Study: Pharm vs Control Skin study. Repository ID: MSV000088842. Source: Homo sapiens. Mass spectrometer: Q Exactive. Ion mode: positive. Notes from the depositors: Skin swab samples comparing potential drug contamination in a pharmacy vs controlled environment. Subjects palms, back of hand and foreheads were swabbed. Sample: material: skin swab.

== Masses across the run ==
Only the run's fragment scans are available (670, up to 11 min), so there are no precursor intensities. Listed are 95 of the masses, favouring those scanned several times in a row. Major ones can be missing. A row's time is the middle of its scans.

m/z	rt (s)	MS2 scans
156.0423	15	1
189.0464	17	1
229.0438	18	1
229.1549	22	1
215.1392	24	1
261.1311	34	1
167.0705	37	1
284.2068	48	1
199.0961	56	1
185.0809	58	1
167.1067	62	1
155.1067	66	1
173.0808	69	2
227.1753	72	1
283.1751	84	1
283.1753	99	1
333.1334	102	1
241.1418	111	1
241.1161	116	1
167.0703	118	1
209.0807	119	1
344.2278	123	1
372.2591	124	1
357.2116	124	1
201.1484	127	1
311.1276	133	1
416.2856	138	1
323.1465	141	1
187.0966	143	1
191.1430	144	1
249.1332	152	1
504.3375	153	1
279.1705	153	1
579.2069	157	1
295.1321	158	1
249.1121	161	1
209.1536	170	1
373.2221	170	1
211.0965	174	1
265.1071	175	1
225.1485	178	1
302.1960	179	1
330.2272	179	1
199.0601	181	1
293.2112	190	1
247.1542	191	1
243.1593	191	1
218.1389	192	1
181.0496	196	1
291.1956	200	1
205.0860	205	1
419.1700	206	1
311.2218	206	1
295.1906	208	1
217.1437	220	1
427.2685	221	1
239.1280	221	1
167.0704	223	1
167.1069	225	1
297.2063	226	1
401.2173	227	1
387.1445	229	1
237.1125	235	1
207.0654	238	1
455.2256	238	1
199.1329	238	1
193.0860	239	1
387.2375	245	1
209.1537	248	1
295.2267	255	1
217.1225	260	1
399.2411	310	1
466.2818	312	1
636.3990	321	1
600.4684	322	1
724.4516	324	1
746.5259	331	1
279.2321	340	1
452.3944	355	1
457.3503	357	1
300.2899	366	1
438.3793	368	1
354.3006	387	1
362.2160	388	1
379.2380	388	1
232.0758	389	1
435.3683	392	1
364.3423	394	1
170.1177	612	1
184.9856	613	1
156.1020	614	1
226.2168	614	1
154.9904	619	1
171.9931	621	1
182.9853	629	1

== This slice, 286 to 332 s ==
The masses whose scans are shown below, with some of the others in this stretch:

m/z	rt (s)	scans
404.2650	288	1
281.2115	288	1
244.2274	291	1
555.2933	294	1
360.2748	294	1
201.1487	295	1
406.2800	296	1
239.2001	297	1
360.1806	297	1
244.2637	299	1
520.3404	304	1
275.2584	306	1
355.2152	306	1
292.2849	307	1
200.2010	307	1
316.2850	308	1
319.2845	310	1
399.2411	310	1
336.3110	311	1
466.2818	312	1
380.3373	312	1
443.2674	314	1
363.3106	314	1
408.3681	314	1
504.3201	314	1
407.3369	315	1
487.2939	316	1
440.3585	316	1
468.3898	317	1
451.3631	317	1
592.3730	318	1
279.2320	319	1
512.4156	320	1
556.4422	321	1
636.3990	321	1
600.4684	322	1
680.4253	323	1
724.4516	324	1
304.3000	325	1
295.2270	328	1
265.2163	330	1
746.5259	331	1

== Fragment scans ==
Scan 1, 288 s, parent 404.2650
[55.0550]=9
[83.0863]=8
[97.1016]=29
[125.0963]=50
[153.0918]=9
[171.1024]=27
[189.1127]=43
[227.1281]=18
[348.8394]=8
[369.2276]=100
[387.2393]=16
Likely formula C20H34O7 ([M+NH4]+, ion C20H38NO7+).
Assigned peaks: 55.0550: C4H7+ | 83.0863: C6H11+ | 97.1016: C7H13+ | 125.0963: C8H13O+ | 153.0918: C9H13O2+ | 171.1024: C9H15O3+ | 189.1127: C9H17O4+ | 227.1281: C12H19O4+ | 369.2276: C20H33O6+ | 387.2393: C20H35O7+

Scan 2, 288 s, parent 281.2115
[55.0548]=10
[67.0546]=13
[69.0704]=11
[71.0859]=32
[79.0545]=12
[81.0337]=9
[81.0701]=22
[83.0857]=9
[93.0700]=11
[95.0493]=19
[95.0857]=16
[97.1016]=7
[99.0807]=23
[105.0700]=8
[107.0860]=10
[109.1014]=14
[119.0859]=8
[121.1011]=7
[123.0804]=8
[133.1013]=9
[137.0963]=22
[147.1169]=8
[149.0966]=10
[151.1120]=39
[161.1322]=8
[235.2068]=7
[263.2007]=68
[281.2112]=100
Level 3: related to FA 18:3;O, with -CH2 (-14.0157 Da). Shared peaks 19, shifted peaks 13. Formula C17H28O3, [M+H]+. Most simply one CH2 fewer (demethylated form or lower homolog), position undetermined. The formula is firmer than the structure.
Assigned peaks: 55.0548: C4H7+ | 67.0546: C5H7+ | 69.0704: C5H9+ | 71.0859: C5H11+ | 79.0545: C6H7+ | 81.0337: C5H5O+ | 81.0701: C6H9+ | 83.0857: C6H11+ | 93.0700: C7H9+ | 95.0493: C6H7O+ | 95.0857: C7H11+ | 97.1016: C7H13+ | 99.0807: C6H11O+ | 105.0700: C8H9+ | 107.0860: C8H11+ | 109.1014: C8H13+ | 119.0859: C9H11+ | 121.1011: C9H13+ | 123.0804: C8H11O+ | 133.1013: C10H13+ | 137.0963: C9H13O+ | 147.1169: C11H15+ | 149.0966: C10H13O+ | 151.1120: C10H15O+ | 161.1322: C12H17+ | 263.2007: C17H27O2+ | 281.2112: C17H29O3+ precursor

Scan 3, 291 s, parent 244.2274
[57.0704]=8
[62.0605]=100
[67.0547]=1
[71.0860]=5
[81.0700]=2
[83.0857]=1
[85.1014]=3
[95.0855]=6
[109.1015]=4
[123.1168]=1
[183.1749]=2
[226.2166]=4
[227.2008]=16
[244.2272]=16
Neutral formula C14H29NO2 ([M+H]+); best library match N-lauroylethanolamine, SMILES CCCCCCCCCCCC(=O)NCCO. Chain, branch and double-bond positions are not determined. (Organonitrogen compounds).
Assigned peaks: 57.0704: C4H9+ | 62.0605: C2H8NO+ | 67.0547: C5H7+ | 71.0860: C5H11+ | 81.0700: C6H9+ | 95.0855: C7H11+ | 109.1015: C8H13+ | 183.1749: C12H23O+ | 226.2166: C14H28NO+ | 227.2008: C14H27O2+ | 244.2272: C14H30NO2+ precursor

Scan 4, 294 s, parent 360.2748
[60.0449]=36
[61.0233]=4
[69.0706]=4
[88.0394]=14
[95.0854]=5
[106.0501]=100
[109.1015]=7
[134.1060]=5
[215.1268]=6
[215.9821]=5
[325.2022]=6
Likely formula C19H37NO5 ([M+H]+, ion C19H38NO5+). Class: Carboxylic acids and derivatives.
Assigned peaks: 60.0449: C2H6NO+ | 69.0706: C5H9+ | 88.0394: C3H6NO2+ | 95.0854: C7H11+ | 106.0501: C3H8NO3+ | 109.1015: C8H13+
Structure candidates for C19H37NO5 [M+H]+, most likely first: O=C(CCCCCCCCCCCCCCCO)NC(CO)C(=O)O (in silico) (0.10) | 3-hydroxyhexadecanoyl serine, CCCCCCCCCCCCCC(O)CC(=O)NC(CO)C(=O)O (in silico) (0.04) | other (0.86)

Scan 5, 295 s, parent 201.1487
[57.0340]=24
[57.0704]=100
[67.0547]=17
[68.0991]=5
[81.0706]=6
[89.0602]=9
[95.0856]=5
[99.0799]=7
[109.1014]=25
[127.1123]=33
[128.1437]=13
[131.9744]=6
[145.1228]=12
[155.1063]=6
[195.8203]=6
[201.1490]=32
Composition C11H21O3+; not identified further.
Assigned peaks: 57.0340: C3H5O+ | 57.0704: C4H9+ | 67.0547: C5H7+ | 81.0706: C6H9+ | 95.0856: C7H11+ | 99.0799: C6H11O+ | 109.1014: C8H13+ | 127.1123: C8H15O+ | 145.1228: C8H17O2+ | 155.1063: C9H15O2+ | 201.1490: C11H21O3+ precursor

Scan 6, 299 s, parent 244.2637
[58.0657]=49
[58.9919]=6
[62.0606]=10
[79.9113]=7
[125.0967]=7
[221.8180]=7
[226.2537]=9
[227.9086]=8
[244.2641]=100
Likely formula C15H33NO ([M+H]+, ion C15H34NO+).
Assigned peaks: 58.0657: C3H8N+ | 62.0606: C2H8NO+ | 226.2537: C15H32N+ | 244.2641: C15H34NO+ precursor
Structure candidates for C15H33NO [M+H]+, most likely first: laurixamine, CCCCCCCCCCCCOCCCN (0.46) | other (0.54)

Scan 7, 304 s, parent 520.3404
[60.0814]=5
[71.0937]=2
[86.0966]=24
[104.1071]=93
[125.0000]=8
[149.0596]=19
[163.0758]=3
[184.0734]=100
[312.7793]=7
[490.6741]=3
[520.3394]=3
lysophosphatidylcholine; LPC 18:2; C26H50NO7P; [M+H]+.
Assigned peaks: 60.0814: C3H10N+ | 86.0966: C5H12N+ | 104.1071: C5H14NO+ | 125.0000: C2H6O4P+ | 149.0596: C9H9O2+ | 184.0734: C5H15NO4P+ | 520.3394: C26H51NO7P+ precursor

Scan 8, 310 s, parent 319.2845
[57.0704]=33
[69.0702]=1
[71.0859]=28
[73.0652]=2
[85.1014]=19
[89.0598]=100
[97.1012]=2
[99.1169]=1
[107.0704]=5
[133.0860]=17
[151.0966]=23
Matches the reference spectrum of Triethylene Glycol Monododecyl Ether. Formula C18H38O4, ion [M+H]+, structure OCCOCCOCCOCCCCCCCCCCCC. Chain isomers are possible.
Assigned peaks: 57.0704: C4H9+ | 71.0859: C5H11+ | 73.0652: C4H9O+ | 85.1014: C6H13+ | 97.1012: C7H13+ | 99.1169: C7H15+ | 107.0704: C4H11O3+ | 151.0966: C6H15O4+

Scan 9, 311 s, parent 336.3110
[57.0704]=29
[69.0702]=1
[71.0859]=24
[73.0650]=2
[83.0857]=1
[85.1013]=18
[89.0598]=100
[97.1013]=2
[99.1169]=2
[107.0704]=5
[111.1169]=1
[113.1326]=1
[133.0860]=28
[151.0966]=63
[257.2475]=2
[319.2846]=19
Appears at about the same time as scan 8, and the two masses fit one molecule, C18H38O4, as [M+H]+ there and [M+NH4]+ here. Triethylene Glycol Monododecyl Ether, CCCCCCCCCCCCOCCOCCOCCO or a close isomer (C18H38O4, [M+NH4]+). Class: Organooxygen compounds.
Assigned peaks: 57.0704: C4H9+ | 71.0859: C5H11+ | 85.1013: C6H13+ | 107.0704: C4H11O3+ | 151.0966: C6H15O4+ | 319.2846: C18H39O4+
Structure candidates for C18H38O4 [M+NH4]+, most likely first: Triethylene Glycol Monododecyl Ether, CCCCCCCCCCCCOCCOCCOCCO (0.35) | 2-[2-[2-(10-methylundecoxy)ethoxy]ethoxy]ethanol, CC(C)CCCCCCCCCOCCOCCOCCO (0.06) | 2-[2-[2-(3-methylundecoxy)ethoxy]ethoxy]ethanol, CCCCCCCCC(C)CCOCCOCCOCCO (0.05) | 2-[2-[2-(9-methylundecoxy)ethoxy]ethoxy]ethanol, CCC(C)CCCCCCCCOCCOCCOCCO (0.04) | 2-[2-[2-(5-methylundecoxy)ethoxy]ethoxy]ethanol, CCCCCCC(C)CCCCOCCOCCOCCO (0.03) | other (0.47)

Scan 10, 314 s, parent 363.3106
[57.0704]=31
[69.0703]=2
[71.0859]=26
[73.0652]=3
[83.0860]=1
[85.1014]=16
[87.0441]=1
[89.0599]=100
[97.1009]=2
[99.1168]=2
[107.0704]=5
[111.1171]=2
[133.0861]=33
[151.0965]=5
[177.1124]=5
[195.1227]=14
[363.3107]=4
[M+H]+ of 3,6,9,12-Tetraoxatetracosan-1-ol (C20H42O5); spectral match. CCCCCCCCCCCCOCCOCCOCCOCCO Chain isomers are possible.
Assigned peaks: 57.0704: C4H9+ | 69.0703: C5H9+ | 71.0859: C5H11+ | 73.0652: C4H9O+ | 83.0860: C6H11+ | 85.1014: C6H13+ | 87.0441: C4H7O2+ | 97.1009: C7H13+ | 99.1168: C7H15+ | 107.0704: C4H11O3+ | 111.1171: C8H15+ | 151.0965: C6H15O4+ | 195.1227: C8H19O5+ | 363.3107: C20H43O5+ precursor

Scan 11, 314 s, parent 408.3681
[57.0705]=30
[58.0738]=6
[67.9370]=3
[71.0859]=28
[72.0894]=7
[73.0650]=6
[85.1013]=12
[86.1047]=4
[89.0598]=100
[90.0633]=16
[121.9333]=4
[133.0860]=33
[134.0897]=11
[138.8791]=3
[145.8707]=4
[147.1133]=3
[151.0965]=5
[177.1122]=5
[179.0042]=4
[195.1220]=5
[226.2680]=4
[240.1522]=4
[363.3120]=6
Likely formula C22H46O5 ([M+NH4]+, ion C22H50NO5+). Class: Organooxygen compounds.
Assigned peaks: 57.0705: C4H9+ | 71.0859: C5H11+ | 73.0650: C4H9O+ | 85.1013: C6H13+ | 151.0965: C6H15O4+ | 195.1220: C8H19O5+ | 363.3120: C20H43O5+
Structure candidates for C22H46O5 [M+NH4]+, most likely first: 2-[2-[2-(2-tetradecoxyethoxy)ethoxy]ethoxy]ethanol, CCCCCCCCCCCCCCOCCOCCOCCOCCO (0.56) | other (0.44)

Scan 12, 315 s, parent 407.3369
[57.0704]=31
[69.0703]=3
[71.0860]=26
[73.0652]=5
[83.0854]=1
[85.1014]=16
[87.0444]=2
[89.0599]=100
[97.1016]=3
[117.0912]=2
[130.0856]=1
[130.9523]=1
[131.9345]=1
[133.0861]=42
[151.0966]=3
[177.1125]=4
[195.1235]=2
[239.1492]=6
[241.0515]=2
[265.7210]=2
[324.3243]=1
[M+H]+, C22H46O6, CCCCCCCCCCCCOCCOCCOCCOCCOCCO, Laureth-5 [level 2] Chain, branch and double-bond positions are not determined. Belongs to Organic oxygen compounds > Organooxygen compounds.
Assigned peaks: 57.0704: C4H9+ | 69.0703: C5H9+ | 71.0860: C5H11+ | 73.0652: C4H9O+ | 83.0854: C6H11+ | 85.1014: C6H13+ | 87.0444: C4H7O2+ | 97.1016: C7H13+ | 117.0912: C6H13O2+ | 151.0966: C6H15O4+ | 195.1235: C8H19O5+ | 239.1492: C10H23O6+

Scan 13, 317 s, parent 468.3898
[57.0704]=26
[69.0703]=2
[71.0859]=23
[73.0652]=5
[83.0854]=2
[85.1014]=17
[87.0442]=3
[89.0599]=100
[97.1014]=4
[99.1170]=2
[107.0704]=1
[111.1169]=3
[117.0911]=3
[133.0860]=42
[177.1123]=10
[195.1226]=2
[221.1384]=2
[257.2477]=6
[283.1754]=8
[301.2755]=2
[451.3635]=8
[M+NH4]+ of C24H50O7; a weak lead is Hexaethylene glycol monododecyl ether, CCCCCCCCCCCCOCCOCCOCCOCCOCCOCCO or something close to it. Class: Organooxygen compounds.
Assigned peaks: 57.0704: C4H9+ | 71.0859: C5H11+ | 73.0652: C4H9O+ | 85.1014: C6H13+ | 257.2477: C16H33O2+ | 283.1754: C12H27O7+ | 451.3635: C24H51O7+

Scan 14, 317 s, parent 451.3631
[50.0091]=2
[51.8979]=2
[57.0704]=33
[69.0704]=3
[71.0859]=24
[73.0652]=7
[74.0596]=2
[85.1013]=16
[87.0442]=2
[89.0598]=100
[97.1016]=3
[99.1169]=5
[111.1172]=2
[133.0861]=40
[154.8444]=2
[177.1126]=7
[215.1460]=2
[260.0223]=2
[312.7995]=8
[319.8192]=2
Appears at about the same time as scan 13, and the two masses fit one molecule, C24H50O7, as [M+NH4]+ there and [M+H]+ here. That would make the ion C24H51O7+.
Assigned peaks: 57.0704: C4H9+ | 71.0859: C5H11+ | 73.0652: C4H9O+ | 85.1013: C6H13+ | 99.1169: C7H15+

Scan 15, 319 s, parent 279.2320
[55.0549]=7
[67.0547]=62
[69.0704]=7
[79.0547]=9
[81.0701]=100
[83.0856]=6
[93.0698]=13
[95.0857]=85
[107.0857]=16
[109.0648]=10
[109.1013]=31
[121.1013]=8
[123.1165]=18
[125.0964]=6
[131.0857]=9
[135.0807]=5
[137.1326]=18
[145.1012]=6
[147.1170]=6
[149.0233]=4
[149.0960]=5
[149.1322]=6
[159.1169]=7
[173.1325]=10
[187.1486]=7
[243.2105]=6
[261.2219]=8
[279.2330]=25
Composition C18H31O2+; not identified further. Class: Fatty Acyls.
Assigned peaks: 55.0549: C4H7+ | 67.0547: C5H7+ | 69.0704: C5H9+ | 79.0547: C6H7+ | 81.0701: C6H9+ | 83.0856: C6H11+ | 93.0698: C7H9+ | 95.0857: C7H11+ | 107.0857: C8H11+ | 109.0648: C7H9O+ | 109.1013: C8H13+ | 121.1013: C9H13+ | 123.1165: C9H15+ | 125.0964: C8H13O+ | 131.0857: C10H11+ | 135.0807: C9H11O+ | 137.1326: C10H17+ | 145.1012: C11H13+ | 147.1170: C11H15+ | 149.0960: C10H13O+ | 149.1322: C11H17+ | 243.2105: C18H27+ | 261.2219: C18H29O+ | 279.2330: C18H31O2+ precursor

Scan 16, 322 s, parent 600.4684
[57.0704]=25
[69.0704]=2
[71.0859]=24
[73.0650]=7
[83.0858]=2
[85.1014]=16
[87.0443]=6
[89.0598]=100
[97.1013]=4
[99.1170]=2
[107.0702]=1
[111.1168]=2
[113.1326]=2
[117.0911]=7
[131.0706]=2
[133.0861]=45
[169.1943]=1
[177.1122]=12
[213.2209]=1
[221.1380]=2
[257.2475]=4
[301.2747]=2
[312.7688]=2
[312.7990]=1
Putatively Polidocanol (C30H62O10, [M+NH4]+): CCCCCCCCCCCCOCCOCCOCCOCCOCCOCCOCCOCCOCCO The spectrum does not place double bonds or branches. Compound class: Organic oxygen compounds / Organooxygen compounds.
Assigned peaks: 57.0704: C4H9+ | 69.0704: C5H9+ | 71.0859: C5H11+ | 73.0650: C4H9O+ | 83.0858: C6H11+ | 85.1014: C6H13+ | 87.0443: C4H7O2+ | 89.0598: C4H9O2+ | 97.1013: C7H13+ | 99.1170: C7H15+ | 107.0702: C4H11O3+ | 111.1168: C8H15+ | 113.1326: C8H17+ | 117.0911: C6H13O2+ | 131.0706: C6H11O3+ | 133.0861: C6H13O3+ | 169.1943: C12H25+ | 177.1122: C8H17O4+ | 213.2209: C14H29O+ | 221.1380: C10H21O5+ | 257.2475: C16H33O2+ | 301.2747: C18H37O3+

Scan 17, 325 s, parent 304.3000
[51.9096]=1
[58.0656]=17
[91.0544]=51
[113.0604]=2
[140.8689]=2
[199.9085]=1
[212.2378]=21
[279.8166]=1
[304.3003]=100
Composition C21H38N+; not identified further. Class: Benzene and substituted derivatives.
Assigned peaks: 58.0656: C3H8N+ | 91.0544: C7H7+ | 212.2378: C14H30N+ | 304.3003: C21H38N+ precursor

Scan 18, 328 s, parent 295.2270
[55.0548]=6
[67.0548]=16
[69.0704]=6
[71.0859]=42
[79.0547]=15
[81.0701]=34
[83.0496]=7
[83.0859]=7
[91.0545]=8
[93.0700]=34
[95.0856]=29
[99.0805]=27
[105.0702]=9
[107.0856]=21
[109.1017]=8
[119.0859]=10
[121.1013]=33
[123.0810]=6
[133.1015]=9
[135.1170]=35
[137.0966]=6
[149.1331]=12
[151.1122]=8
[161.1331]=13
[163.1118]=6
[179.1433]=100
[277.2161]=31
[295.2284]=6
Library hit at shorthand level: FA 18:3;O | C18H30O3 | [M+H]+. Class: fatty acid.
Assigned peaks: 55.0548: C4H7+ | 67.0548: C5H7+ | 69.0704: C5H9+ | 71.0859: C5H11+ | 79.0547: C6H7+ | 81.0701: C6H9+ | 83.0496: C5H7O+ | 83.0859: C6H11+ | 91.0545: C7H7+ | 93.0700: C7H9+ | 95.0856: C7H11+ | 99.0805: C6H11O+ | 105.0702: C8H9+ | 107.0856: C8H11+ | 109.1017: C8H13+ | 119.0859: C9H11+ | 121.1013: C9H13+ | 133.1015: C10H13+ | 135.1170: C10H15+ | 137.0966: C9H13O+ | 149.1331: C11H17+ | 151.1122: C10H15O+ | 161.1331: C12H17+ | 163.1118: C11H15O+ | 179.1433: C12H19O+ | 277.2161: C18H29O2+ | 295.2284: C18H31O3+ precursor

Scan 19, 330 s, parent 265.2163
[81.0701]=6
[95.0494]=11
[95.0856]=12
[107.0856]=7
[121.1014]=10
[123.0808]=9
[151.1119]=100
Composition C17H29O2+; not identified further.
Assigned peaks: 81.0701: C6H9+ | 95.0494: C6H7O+ | 95.0856: C7H11+ | 107.0856: C8H11+ | 121.1014: C9H13+ | 123.0808: C8H11O+ | 151.1119: C10H15O+

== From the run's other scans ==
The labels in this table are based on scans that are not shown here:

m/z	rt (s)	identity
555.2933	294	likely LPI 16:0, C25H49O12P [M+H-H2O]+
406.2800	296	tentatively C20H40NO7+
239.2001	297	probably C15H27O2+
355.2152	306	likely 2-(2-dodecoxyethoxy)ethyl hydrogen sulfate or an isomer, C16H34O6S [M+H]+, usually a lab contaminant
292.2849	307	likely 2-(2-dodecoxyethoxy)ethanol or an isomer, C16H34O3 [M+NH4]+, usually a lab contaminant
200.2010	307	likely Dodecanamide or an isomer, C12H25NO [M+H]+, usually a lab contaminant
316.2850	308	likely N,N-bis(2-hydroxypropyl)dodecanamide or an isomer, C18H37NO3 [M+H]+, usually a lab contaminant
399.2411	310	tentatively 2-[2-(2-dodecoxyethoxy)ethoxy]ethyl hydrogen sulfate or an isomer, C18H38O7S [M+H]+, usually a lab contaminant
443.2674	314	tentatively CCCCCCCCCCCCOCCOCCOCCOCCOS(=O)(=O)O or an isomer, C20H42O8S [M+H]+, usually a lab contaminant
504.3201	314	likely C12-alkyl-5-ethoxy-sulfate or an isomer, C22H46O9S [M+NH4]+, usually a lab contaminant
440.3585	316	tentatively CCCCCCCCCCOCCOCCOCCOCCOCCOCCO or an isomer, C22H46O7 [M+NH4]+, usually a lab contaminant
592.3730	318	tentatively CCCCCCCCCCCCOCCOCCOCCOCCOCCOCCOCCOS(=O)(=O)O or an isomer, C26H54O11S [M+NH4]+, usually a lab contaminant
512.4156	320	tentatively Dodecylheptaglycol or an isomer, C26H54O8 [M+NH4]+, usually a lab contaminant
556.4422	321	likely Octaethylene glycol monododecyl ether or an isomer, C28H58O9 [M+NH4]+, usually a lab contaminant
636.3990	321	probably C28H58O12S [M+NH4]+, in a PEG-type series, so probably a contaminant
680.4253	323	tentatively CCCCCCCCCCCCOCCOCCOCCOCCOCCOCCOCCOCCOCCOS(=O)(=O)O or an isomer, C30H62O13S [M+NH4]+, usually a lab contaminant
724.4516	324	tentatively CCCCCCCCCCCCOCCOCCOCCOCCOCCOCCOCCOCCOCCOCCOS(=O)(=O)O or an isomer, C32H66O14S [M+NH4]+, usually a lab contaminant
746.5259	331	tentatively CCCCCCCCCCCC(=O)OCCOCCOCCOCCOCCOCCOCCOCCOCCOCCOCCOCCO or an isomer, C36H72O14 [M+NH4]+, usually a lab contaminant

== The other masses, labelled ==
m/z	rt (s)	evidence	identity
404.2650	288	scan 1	probably C20H34O7 [M+NH4]+
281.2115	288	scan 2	probably C17H28O3 [M+H]+
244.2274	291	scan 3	putatively N-lauroylethanolamine or an isomer, C14H29NO2 [M+H]+
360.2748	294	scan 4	probably C19H37NO5 [M+H]+
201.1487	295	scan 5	C11H21O3+
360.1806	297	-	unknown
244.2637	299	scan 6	probably C15H33NO [M+H]+
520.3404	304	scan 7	LPC 18:2, C26H50NO7P [M+H]+
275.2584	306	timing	probably [M+H]+ of the molecule that gives 292.2849 (likely 2-(2-dodecoxyethoxy)ethanol or an isomer), usually a lab contaminant
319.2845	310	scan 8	putatively Triethylene Glycol Monododecyl Ether or an isomer, C18H38O4 [M+H]+, usually a lab contaminant
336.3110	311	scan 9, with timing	probably [M+NH4]+ of the molecule that gives 319.2845 (putatively Triethylene Glycol Monododecyl Ether or an isomer), usually a lab contaminant
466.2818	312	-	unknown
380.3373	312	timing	probably [M+NH4]+ of the molecule that gives 363.3106 (putatively 3,6,9,12-Tetraoxatetracosan-1-ol or an isomer), usually a lab contaminant
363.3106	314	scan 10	putatively 3,6,9,12-Tetraoxatetracosan-1-ol or an isomer, C20H42O5 [M+H]+, usually a lab contaminant
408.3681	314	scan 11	probably C22H46O5 [M+NH4]+
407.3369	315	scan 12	putatively Laureth-5 or an isomer, C22H46O6 [M+H]+, usually a lab contaminant
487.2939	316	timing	probably [M+H]+ of the molecule that gives 504.3201 (likely C12-alkyl-5-ethoxy-sulfate or an isomer), usually a lab contaminant
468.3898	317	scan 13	tentatively Hexaethylene glycol monododecyl ether or an isomer, C24H50O7 [M+NH4]+, usually a lab contaminant
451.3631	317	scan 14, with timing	probably [M+H]+ of the molecule that gives 468.3898 (tentatively Hexaethylene glycol monododecyl ether or an isomer), usually a lab contaminant
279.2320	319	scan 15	C18H31O2+
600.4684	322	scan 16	putatively Polidocanol or an isomer, C30H62O10 [M+NH4]+, usually a lab contaminant
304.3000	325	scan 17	C21H38N+
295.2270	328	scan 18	putatively FA 18:3;O, C18H30O3 [M+H]+
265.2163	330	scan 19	C17H29O2+

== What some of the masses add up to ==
- At 307 s, 2 masses probably come from one molecule, likely 2-(2-dodecoxyethoxy)ethanol or an isomer (C16H34O3), usually a lab contaminant: 292.2849 [M+NH4]+ and 275.2584 [M+H]+.
- At 310 s, 2 masses probably come from one molecule, putatively Triethylene Glycol Monododecyl Ether or an isomer (C18H38O4), usually a lab contaminant: 319.2845 [M+H]+ and 336.3110 [M+NH4]+.
- At 314 s, 2 masses probably come from one molecule, putatively 3,6,9,12-Tetraoxatetracosan-1-ol or an isomer (C20H42O5), usually a lab contaminant: 363.3106 [M+H]+ and 380.3373 [M+NH4]+.
- At 314 s, 2 masses probably come from one molecule, likely C12-alkyl-5-ethoxy-sulfate or an isomer (C22H46O9S), usually a lab contaminant: 504.3201 [M+NH4]+ and 487.2939 [M+H]+.
- At 317 s, 2 masses probably come from one molecule, tentatively Hexaethylene glycol monododecyl ether or an isomer (C24H50O7), usually a lab contaminant: 468.3898 [M+NH4]+ and 451.3631 [M+H]+.